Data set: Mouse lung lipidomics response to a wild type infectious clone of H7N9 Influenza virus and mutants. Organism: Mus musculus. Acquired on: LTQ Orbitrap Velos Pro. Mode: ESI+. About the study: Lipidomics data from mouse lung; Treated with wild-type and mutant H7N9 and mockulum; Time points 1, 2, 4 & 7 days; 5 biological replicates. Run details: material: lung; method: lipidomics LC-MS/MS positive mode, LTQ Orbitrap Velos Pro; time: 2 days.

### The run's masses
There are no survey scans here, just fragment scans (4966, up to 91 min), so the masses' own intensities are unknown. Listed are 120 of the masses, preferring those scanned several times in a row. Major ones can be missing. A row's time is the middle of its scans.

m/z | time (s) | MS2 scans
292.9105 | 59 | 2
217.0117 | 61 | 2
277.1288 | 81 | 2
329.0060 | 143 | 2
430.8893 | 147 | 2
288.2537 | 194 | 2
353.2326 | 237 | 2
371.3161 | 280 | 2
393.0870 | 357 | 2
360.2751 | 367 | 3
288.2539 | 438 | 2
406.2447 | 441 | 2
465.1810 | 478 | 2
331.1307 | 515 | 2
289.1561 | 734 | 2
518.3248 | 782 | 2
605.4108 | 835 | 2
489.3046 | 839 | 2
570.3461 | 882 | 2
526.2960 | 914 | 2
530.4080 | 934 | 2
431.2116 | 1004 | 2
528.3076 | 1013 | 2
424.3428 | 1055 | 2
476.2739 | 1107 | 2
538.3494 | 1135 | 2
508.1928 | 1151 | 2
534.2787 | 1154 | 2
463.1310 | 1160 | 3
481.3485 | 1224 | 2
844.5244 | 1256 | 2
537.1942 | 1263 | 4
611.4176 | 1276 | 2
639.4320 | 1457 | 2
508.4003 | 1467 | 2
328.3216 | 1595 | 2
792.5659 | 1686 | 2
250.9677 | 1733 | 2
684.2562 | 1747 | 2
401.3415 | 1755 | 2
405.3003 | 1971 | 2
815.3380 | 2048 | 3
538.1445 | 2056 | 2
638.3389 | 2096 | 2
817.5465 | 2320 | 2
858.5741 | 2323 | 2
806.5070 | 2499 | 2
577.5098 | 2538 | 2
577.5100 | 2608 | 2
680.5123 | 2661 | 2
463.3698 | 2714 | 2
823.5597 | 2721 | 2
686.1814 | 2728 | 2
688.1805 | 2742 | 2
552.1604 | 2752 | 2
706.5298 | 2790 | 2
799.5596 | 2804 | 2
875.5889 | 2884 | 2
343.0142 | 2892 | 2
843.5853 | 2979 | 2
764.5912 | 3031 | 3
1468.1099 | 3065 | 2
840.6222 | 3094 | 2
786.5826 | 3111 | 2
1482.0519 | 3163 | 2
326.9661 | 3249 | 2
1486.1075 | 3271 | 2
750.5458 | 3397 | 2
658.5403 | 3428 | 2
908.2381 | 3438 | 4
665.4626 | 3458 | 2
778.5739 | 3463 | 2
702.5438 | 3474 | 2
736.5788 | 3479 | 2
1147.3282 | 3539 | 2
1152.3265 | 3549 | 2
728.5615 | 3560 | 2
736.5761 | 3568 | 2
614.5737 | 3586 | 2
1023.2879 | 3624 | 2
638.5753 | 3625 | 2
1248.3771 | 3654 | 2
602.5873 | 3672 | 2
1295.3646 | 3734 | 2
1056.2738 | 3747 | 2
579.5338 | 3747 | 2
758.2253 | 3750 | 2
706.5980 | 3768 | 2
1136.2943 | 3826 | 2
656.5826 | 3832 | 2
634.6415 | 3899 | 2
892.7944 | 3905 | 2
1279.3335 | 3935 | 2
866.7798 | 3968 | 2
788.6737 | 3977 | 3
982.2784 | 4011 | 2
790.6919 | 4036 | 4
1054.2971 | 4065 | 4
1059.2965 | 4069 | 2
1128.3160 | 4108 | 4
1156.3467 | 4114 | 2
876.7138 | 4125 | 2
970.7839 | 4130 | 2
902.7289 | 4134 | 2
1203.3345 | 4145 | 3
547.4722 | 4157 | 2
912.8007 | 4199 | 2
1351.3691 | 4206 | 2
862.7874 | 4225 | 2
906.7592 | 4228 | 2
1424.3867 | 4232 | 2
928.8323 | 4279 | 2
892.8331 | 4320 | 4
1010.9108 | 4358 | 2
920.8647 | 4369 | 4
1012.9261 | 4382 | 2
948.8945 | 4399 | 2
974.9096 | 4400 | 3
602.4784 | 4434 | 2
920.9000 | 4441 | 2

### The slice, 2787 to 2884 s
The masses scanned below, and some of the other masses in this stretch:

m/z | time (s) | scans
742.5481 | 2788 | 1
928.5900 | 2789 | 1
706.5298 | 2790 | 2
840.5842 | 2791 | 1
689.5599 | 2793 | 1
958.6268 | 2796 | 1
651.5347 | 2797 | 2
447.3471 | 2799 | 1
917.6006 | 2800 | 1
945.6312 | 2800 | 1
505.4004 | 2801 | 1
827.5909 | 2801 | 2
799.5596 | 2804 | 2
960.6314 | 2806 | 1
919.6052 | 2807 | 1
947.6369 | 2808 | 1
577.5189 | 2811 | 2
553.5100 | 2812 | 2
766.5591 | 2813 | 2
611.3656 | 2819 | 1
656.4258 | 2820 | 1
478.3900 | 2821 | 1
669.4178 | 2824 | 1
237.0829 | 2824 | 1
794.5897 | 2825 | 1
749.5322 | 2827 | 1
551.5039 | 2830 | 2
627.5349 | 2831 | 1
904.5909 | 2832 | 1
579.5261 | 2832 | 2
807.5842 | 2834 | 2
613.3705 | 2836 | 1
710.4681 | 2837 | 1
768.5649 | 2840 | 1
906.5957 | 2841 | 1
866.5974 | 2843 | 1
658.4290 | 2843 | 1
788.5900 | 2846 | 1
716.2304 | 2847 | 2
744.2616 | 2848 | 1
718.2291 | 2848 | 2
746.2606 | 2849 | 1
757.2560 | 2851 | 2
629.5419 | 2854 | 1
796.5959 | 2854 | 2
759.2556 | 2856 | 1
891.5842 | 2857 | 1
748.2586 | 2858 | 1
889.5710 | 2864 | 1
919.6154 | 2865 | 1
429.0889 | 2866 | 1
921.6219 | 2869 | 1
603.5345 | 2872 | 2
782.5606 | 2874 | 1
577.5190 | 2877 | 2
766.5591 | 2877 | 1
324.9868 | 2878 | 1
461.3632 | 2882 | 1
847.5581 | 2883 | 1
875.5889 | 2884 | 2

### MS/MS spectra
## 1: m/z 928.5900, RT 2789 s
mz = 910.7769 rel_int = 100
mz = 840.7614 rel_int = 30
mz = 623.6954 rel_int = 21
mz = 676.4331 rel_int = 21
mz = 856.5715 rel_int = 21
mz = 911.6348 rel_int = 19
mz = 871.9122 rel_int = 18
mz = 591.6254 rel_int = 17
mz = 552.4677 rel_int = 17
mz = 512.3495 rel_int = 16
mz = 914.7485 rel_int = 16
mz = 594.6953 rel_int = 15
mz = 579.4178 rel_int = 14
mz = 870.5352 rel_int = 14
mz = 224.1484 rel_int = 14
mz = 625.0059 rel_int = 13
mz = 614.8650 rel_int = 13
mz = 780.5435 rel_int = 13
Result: Ion formula probably C49H87NO13P+. A better scan would help confirm this. Much of the strong signal is not assigned to this ion.

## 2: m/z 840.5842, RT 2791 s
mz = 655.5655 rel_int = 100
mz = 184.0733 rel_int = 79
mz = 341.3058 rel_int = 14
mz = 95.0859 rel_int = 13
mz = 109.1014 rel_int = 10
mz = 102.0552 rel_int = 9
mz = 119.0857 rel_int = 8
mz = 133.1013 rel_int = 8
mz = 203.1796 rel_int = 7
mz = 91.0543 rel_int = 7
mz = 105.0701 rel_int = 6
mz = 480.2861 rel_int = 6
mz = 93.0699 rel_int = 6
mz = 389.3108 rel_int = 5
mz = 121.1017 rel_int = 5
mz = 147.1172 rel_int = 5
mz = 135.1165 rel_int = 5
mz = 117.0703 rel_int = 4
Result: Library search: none. Formula: undetermined. Small ions: 133.1013 C10H13+, 121.1017 C9H13+, 119.0857 C9H11+, 109.1014 C8H13+, 105.0701 C8H9+, 102.0552 C4H8NO2+, 95.0859 C7H11+, 93.0699 C7H9+, 91.0543 C7H7+.

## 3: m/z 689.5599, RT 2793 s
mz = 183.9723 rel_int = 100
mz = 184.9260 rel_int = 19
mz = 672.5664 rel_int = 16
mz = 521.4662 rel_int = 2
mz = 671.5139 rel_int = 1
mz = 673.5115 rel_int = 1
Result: Likely inorganic or metal-containing ion. Confidence 0.65.

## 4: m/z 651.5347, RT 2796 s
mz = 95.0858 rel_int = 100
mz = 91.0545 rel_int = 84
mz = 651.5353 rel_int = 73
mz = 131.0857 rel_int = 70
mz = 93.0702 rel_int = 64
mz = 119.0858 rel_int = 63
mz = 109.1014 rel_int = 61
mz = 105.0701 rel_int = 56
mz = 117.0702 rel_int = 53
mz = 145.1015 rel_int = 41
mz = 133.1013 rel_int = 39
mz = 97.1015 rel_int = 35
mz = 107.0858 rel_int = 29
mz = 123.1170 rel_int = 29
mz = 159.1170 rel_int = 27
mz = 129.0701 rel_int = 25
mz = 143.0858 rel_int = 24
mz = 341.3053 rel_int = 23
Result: C43H71O4+; most likely C43H72O5 as [M+H-H2O]+. No structure assigned. Confidence 0.95. Class: Glycerolipids.
Assigned peaks: 91.0545: C7H7+; 93.0702: C7H9+; 95.0858: C7H11+; 97.1015: C7H13+; 105.0701: C8H9+; 107.0858: C8H11+; 109.1014: C8H13+; 117.0702: C9H9+; 119.0858: C9H11+; 123.1170: C9H15+; 129.0701: C10H9+; 131.0857: C10H11+; 133.1013: C10H13+; 143.0858: C11H11+; 145.1015: C11H13+; 159.1170: C12H15+; 341.3053: C21H41O3+; 651.5353: C43H71O4+ (precursor)

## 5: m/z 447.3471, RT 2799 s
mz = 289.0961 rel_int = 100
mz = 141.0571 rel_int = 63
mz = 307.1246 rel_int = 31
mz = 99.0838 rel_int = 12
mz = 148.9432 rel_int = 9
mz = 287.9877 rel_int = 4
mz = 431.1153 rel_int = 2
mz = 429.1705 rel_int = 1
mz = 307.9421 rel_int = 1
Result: Ion formula probably C28H47O4+. A better scan would help confirm this. Much of the strong signal is not assigned to this ion.

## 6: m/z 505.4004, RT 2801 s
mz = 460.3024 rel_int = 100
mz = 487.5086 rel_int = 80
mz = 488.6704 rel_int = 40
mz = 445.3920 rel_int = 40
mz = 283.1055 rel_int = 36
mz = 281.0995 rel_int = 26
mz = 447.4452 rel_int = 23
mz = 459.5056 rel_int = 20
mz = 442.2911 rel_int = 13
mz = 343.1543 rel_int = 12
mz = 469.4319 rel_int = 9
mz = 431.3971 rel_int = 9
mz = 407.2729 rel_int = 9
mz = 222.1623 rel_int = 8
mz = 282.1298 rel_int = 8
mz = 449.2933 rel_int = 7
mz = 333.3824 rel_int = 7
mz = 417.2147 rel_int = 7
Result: Ion formula probably C30H53N2O4+. A better scan would help confirm this. Much of the strong signal is not assigned to this ion.

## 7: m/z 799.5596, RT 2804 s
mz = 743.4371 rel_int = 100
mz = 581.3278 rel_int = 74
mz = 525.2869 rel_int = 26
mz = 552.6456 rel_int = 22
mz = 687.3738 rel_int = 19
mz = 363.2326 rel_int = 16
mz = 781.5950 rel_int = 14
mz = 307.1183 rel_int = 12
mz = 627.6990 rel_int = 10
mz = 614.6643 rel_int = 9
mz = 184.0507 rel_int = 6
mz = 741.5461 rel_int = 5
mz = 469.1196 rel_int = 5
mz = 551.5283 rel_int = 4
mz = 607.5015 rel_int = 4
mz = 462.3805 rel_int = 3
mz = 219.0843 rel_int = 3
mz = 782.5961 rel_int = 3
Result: Ion formula probably C43H80N2O9P+. Another ion of the same compound would help confirm this. Much of the strong signal is not assigned to this ion.

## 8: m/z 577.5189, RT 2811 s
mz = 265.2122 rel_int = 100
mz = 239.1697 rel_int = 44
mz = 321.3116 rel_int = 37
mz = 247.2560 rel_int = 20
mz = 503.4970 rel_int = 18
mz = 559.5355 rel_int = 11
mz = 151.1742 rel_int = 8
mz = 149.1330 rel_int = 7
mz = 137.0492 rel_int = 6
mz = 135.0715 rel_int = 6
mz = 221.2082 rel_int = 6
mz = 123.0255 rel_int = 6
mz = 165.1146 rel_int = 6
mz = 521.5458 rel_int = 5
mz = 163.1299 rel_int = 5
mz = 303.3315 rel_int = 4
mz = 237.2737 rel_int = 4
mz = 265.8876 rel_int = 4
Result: Ion formula probably C37H69O4+.

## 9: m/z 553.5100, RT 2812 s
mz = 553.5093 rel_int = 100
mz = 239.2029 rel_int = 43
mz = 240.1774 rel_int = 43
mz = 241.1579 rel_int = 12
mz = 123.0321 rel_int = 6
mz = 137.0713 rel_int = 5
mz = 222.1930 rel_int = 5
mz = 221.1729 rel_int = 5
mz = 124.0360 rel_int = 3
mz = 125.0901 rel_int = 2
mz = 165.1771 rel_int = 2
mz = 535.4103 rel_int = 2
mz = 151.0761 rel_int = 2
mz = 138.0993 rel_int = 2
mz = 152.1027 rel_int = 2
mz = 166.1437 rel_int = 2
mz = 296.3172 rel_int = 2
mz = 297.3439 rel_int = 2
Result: Ion formula probably C35H67O4+. What was isolated is the M+2 isotope of that ion.

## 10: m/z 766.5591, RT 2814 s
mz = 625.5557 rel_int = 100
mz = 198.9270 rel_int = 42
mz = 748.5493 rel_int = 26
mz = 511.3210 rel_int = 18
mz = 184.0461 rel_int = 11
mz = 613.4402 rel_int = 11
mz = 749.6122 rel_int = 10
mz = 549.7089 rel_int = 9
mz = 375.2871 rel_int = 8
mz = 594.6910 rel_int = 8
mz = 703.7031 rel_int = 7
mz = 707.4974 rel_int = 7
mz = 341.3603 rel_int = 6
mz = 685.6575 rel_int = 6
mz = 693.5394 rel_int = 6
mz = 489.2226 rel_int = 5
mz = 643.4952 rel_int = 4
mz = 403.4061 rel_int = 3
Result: Ion formula probably C40H81NO10P+. A better scan would help confirm this. Confidence 0.74.
Assigned peaks: 184.0461: C4H10NO7+; 198.9270: C2O9P+; 748.5493: C40H79NO9P+ (H2O lost)

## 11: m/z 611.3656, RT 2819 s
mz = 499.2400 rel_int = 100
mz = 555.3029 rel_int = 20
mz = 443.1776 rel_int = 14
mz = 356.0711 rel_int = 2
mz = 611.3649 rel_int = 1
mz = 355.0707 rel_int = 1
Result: Ion formula probably C40H52O3P+. Confidence 0.66. Class: Benzene and substituted derivatives.
Assigned peaks: 443.1776: C28H28O3P+; 499.2400: C32H36O3P+; 555.3029: C36H44O3P+ (C4H8 lost); 611.3649: C40H52O3P+ (precursor)
Possible structures for C40H51O3P [M+H]+ (probability): CC(C)(C)c1ccc(OP(Oc2ccc(-c3ccccc3)cc2)Oc2ccc(C(C)(C)C)cc2C(C)(C)C)c(C(C)(C)C)c1 (in silico) 0.10; none of these 0.90

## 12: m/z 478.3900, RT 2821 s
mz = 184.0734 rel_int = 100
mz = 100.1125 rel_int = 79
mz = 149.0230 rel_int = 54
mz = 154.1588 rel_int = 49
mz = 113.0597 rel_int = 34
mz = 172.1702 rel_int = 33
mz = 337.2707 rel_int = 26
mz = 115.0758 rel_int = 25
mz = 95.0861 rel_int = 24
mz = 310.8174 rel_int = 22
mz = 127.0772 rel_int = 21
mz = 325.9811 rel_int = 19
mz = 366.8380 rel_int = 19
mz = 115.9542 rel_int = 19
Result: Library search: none. Formula: undetermined. Small ions: 172.1702 C10H22NO+, 154.1588 C10H20N+, 115.0758 C6H11O2+, 113.0597 C6H9O2+, 100.1125 C6H14N+, 95.0861 C7H11+.

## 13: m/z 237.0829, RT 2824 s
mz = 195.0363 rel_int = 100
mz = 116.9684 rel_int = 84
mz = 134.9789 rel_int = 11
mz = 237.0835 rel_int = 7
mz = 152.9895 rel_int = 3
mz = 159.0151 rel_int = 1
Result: Likely inorganic or metal-containing ion. Confidence 0.93.

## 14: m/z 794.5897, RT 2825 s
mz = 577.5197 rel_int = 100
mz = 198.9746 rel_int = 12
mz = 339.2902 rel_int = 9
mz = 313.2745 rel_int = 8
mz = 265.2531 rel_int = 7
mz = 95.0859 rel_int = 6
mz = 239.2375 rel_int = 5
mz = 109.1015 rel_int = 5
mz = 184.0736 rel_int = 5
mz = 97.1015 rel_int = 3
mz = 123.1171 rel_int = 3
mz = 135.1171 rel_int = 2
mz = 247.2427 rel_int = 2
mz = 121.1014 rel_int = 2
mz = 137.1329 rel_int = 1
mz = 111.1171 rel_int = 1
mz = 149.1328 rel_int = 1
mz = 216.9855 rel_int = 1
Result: Ion formula probably C42H85NO10P+.
Assigned peaks: 95.0859: C7H11+; 109.1015: C8H13+; 184.0736: C5H15NO4P+; 239.2375: C16H31O+; 265.2531: C18H33O+; 313.2745: C19H37O3+; 339.2902: C21H39O3+; 577.5197: C37H69O4+

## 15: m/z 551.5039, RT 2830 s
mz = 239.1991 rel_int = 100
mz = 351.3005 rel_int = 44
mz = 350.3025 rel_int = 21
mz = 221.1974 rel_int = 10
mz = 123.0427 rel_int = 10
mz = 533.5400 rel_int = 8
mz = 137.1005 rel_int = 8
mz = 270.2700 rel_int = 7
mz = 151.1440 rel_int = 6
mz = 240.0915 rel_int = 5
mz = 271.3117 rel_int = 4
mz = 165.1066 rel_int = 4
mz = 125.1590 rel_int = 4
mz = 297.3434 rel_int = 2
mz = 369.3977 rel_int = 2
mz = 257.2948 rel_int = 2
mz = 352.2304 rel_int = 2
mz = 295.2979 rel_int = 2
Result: Composition C35H67O4+; not identified further. A better scan would help confirm this.

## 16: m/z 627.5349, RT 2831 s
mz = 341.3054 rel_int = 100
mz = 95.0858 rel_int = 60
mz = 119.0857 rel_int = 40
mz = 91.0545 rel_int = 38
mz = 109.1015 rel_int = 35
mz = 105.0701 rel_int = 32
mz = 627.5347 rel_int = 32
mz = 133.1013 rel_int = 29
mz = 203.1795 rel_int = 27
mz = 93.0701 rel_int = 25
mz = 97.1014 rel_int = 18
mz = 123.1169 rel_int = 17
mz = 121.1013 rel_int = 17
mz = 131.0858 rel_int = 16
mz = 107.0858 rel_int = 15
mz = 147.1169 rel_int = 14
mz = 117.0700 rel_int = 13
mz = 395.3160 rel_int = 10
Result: C41H71O4+; most likely C41H72O5 as [M+H-H2O]+. No structure assigned. Confidence 0.95.
Assigned peaks: 91.0545: C7H7+; 93.0701: C7H9+; 95.0858: C7H11+; 97.1014: C7H13+; 105.0701: C8H9+; 107.0858: C8H11+; 109.1015: C8H13+; 117.0700: C9H9+; 119.0857: C9H11+; 121.1013: C9H13+; 123.1169: C9H15+; 131.0858: C10H11+; 133.1013: C10H13+; 147.1169: C11H15+; 203.1795: C15H23+; 341.3054: C21H41O3+; 395.3160: C24H43O4+; 627.5347: C41H71O4+ (precursor)

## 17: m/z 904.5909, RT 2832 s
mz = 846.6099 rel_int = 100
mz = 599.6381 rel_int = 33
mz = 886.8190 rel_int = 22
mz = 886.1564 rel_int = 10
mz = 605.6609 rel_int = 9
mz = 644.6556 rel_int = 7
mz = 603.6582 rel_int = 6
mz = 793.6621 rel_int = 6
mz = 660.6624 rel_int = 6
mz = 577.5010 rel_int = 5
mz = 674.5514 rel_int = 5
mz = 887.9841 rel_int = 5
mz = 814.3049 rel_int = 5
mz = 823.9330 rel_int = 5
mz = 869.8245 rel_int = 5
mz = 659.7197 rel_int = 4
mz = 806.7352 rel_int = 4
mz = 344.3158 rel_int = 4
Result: Ion formula probably C47H87NO13P+.

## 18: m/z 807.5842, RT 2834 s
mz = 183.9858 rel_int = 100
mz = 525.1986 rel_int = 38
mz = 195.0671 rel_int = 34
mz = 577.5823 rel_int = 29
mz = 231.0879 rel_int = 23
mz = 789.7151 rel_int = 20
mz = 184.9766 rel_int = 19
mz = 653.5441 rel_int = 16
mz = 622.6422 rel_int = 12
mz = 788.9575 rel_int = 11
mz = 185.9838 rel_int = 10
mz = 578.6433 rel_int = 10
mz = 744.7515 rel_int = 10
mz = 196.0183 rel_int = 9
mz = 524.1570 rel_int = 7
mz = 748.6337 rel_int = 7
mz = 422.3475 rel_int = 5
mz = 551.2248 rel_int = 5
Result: Ion formula probably C42H84N2O10P+. A better scan would help confirm this.

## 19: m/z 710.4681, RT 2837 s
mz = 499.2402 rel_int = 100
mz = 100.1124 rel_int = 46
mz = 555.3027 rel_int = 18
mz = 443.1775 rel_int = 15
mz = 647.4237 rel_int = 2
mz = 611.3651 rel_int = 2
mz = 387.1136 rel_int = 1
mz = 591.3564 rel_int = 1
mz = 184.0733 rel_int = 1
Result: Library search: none. Formula candidates: C35H68NO13+ 0.60. If C35H68NO13+: peaks explained: 555.3027 C25H47O13+, 499.2402 C21H39O13+, 443.1775 C17H31O13+.

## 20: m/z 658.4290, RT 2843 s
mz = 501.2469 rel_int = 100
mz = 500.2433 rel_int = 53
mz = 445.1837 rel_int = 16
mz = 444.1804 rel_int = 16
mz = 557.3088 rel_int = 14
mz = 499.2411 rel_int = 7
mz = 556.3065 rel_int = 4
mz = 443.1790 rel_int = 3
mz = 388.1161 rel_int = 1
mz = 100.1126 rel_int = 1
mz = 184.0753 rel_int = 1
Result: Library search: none. Formula candidates: C38H60NO8+ 0.09.

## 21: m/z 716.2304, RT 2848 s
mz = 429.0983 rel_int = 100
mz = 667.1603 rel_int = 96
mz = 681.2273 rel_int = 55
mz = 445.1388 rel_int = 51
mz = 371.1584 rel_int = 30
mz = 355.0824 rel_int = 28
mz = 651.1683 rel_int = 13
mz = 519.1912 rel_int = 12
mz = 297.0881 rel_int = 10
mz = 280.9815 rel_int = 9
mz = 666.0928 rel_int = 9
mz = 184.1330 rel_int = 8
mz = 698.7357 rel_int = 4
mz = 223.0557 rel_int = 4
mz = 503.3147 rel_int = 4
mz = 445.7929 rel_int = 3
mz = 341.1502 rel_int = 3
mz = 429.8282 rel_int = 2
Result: Likely siloxane background ion. A better scan would help confirm this. Confidence 0.93.

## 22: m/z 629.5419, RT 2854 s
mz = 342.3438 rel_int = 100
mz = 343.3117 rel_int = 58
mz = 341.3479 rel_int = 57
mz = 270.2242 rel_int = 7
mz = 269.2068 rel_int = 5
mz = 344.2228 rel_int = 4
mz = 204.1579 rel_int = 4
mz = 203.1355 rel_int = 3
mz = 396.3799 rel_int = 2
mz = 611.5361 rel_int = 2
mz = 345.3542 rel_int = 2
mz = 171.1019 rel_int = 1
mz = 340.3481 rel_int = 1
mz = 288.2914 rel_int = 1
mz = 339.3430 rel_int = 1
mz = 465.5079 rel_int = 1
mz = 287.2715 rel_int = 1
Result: Ion formula probably C41H71O4+. What was isolated is the M+2 isotope of that ion.

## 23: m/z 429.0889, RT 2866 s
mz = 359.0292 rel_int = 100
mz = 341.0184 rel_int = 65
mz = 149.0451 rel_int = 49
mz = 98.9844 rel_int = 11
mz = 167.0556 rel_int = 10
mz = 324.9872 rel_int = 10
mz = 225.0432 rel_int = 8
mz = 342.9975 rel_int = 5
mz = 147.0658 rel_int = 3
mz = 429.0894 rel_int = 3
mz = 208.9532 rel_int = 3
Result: Likely siloxane background ion. Confidence 0.95.

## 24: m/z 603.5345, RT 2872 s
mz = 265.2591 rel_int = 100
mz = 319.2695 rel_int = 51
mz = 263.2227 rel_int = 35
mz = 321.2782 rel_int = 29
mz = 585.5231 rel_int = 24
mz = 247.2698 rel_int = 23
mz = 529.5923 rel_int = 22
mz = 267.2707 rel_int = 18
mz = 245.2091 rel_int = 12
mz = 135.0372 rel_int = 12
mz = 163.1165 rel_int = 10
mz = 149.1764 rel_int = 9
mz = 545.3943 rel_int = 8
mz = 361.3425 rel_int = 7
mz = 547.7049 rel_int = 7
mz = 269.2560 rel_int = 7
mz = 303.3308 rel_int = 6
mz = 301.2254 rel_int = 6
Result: Ion formula probably C39H71O4+.

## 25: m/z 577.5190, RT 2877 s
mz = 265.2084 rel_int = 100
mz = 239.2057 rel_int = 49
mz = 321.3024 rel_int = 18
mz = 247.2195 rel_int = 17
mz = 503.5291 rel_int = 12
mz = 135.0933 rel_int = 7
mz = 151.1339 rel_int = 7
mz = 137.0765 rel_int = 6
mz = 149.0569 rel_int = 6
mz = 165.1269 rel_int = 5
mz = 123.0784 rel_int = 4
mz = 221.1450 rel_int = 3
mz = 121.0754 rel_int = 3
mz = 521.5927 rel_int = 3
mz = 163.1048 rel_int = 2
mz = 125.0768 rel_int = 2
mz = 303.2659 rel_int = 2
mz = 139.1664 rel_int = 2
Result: Composition C37H69O4+; not identified further. A better scan would help confirm this.

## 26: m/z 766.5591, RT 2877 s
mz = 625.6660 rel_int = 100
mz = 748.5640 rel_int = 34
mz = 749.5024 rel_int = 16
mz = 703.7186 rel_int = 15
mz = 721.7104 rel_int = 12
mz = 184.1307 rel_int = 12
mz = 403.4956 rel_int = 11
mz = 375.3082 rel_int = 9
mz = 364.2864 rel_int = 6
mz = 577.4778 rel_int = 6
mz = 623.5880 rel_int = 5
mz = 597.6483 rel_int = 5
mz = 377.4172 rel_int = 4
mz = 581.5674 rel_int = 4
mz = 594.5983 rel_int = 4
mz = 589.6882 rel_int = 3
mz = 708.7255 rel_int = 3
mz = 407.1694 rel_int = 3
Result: Ion formula probably C40H81NO10P+. Much of the strong signal is not assigned to this ion.

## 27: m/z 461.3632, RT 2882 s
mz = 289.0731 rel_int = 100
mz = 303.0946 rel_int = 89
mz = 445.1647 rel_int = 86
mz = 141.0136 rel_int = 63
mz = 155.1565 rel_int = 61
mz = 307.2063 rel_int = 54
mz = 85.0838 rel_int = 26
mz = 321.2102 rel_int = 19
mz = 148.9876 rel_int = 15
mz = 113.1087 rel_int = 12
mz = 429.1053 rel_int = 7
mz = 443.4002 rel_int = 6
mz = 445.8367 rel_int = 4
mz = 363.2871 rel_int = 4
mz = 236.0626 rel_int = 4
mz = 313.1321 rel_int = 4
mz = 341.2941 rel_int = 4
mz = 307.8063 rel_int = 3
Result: Ion formula probably C29H49O4+. A better scan would help confirm this. Much of the strong signal is not assigned to this ion.

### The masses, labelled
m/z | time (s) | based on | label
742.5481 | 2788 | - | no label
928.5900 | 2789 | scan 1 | tentatively C49H87NO13P+ (the spectrum may be mixed)
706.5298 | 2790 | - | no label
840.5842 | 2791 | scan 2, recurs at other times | no label (perhaps background, or a peak's tail)
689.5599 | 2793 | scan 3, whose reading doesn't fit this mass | no label
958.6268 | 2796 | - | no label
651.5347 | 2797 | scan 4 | probably C43H72O5 [M+H-H2O]+
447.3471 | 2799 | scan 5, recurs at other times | tentatively C28H47O4+ (the spectrum may be mixed) (perhaps background, or a peak's tail)
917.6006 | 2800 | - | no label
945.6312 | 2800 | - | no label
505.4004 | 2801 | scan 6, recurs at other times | tentatively C30H53N2O4+ (the spectrum may be mixed) (perhaps background, or a peak's tail)
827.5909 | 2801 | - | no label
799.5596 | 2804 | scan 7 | tentatively C43H80N2O9P+ (the spectrum may be mixed)
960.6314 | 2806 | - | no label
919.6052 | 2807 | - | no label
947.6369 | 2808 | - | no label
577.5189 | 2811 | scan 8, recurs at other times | tentatively C37H69O4+ (perhaps background, or a peak's tail)
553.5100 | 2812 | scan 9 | perhaps an isotope peak of C35H67O4+
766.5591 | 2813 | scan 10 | tentatively C40H81NO10P+
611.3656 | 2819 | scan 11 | tentatively C40H52O3P+
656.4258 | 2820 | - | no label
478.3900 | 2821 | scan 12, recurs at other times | no label (perhaps background, or a peak's tail)
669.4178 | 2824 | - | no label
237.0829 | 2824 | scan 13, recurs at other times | probably an inorganic or metal-containing ion (perhaps background, or a peak's tail)
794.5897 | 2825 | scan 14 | tentatively C42H85NO10P+
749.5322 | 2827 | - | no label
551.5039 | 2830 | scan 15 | probably C35H67O4+
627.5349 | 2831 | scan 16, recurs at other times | probably C41H72O5 [M+H-H2O]+ (perhaps background, or a peak's tail)
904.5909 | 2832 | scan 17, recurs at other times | tentatively C47H87NO13P+ (perhaps background, or a peak's tail)
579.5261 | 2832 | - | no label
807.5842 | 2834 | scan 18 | tentatively C42H84N2O10P+
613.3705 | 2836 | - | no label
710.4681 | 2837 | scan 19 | no label
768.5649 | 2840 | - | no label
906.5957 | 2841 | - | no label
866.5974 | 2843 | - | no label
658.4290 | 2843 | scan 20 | no label
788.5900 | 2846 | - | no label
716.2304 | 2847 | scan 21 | probably a siloxane background ion
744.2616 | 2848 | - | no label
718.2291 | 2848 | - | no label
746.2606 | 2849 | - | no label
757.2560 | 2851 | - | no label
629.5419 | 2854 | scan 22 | perhaps an isotope peak of C41H71O4+
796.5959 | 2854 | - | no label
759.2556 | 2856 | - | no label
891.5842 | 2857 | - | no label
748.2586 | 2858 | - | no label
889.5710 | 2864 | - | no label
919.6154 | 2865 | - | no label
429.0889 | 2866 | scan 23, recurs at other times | probably a siloxane background ion (perhaps background, or a peak's tail)
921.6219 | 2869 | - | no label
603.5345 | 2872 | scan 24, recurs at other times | tentatively C39H71O4+ (perhaps background, or a peak's tail)
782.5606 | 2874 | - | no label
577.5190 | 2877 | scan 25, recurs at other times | probably C37H69O4+ (perhaps background, or a peak's tail)
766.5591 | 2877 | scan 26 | tentatively C40H81NO10P+ (the spectrum may be mixed)
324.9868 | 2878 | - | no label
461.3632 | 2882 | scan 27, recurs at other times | tentatively C29H49O4+ (the spectrum may be mixed) (perhaps background, or a peak's tail)
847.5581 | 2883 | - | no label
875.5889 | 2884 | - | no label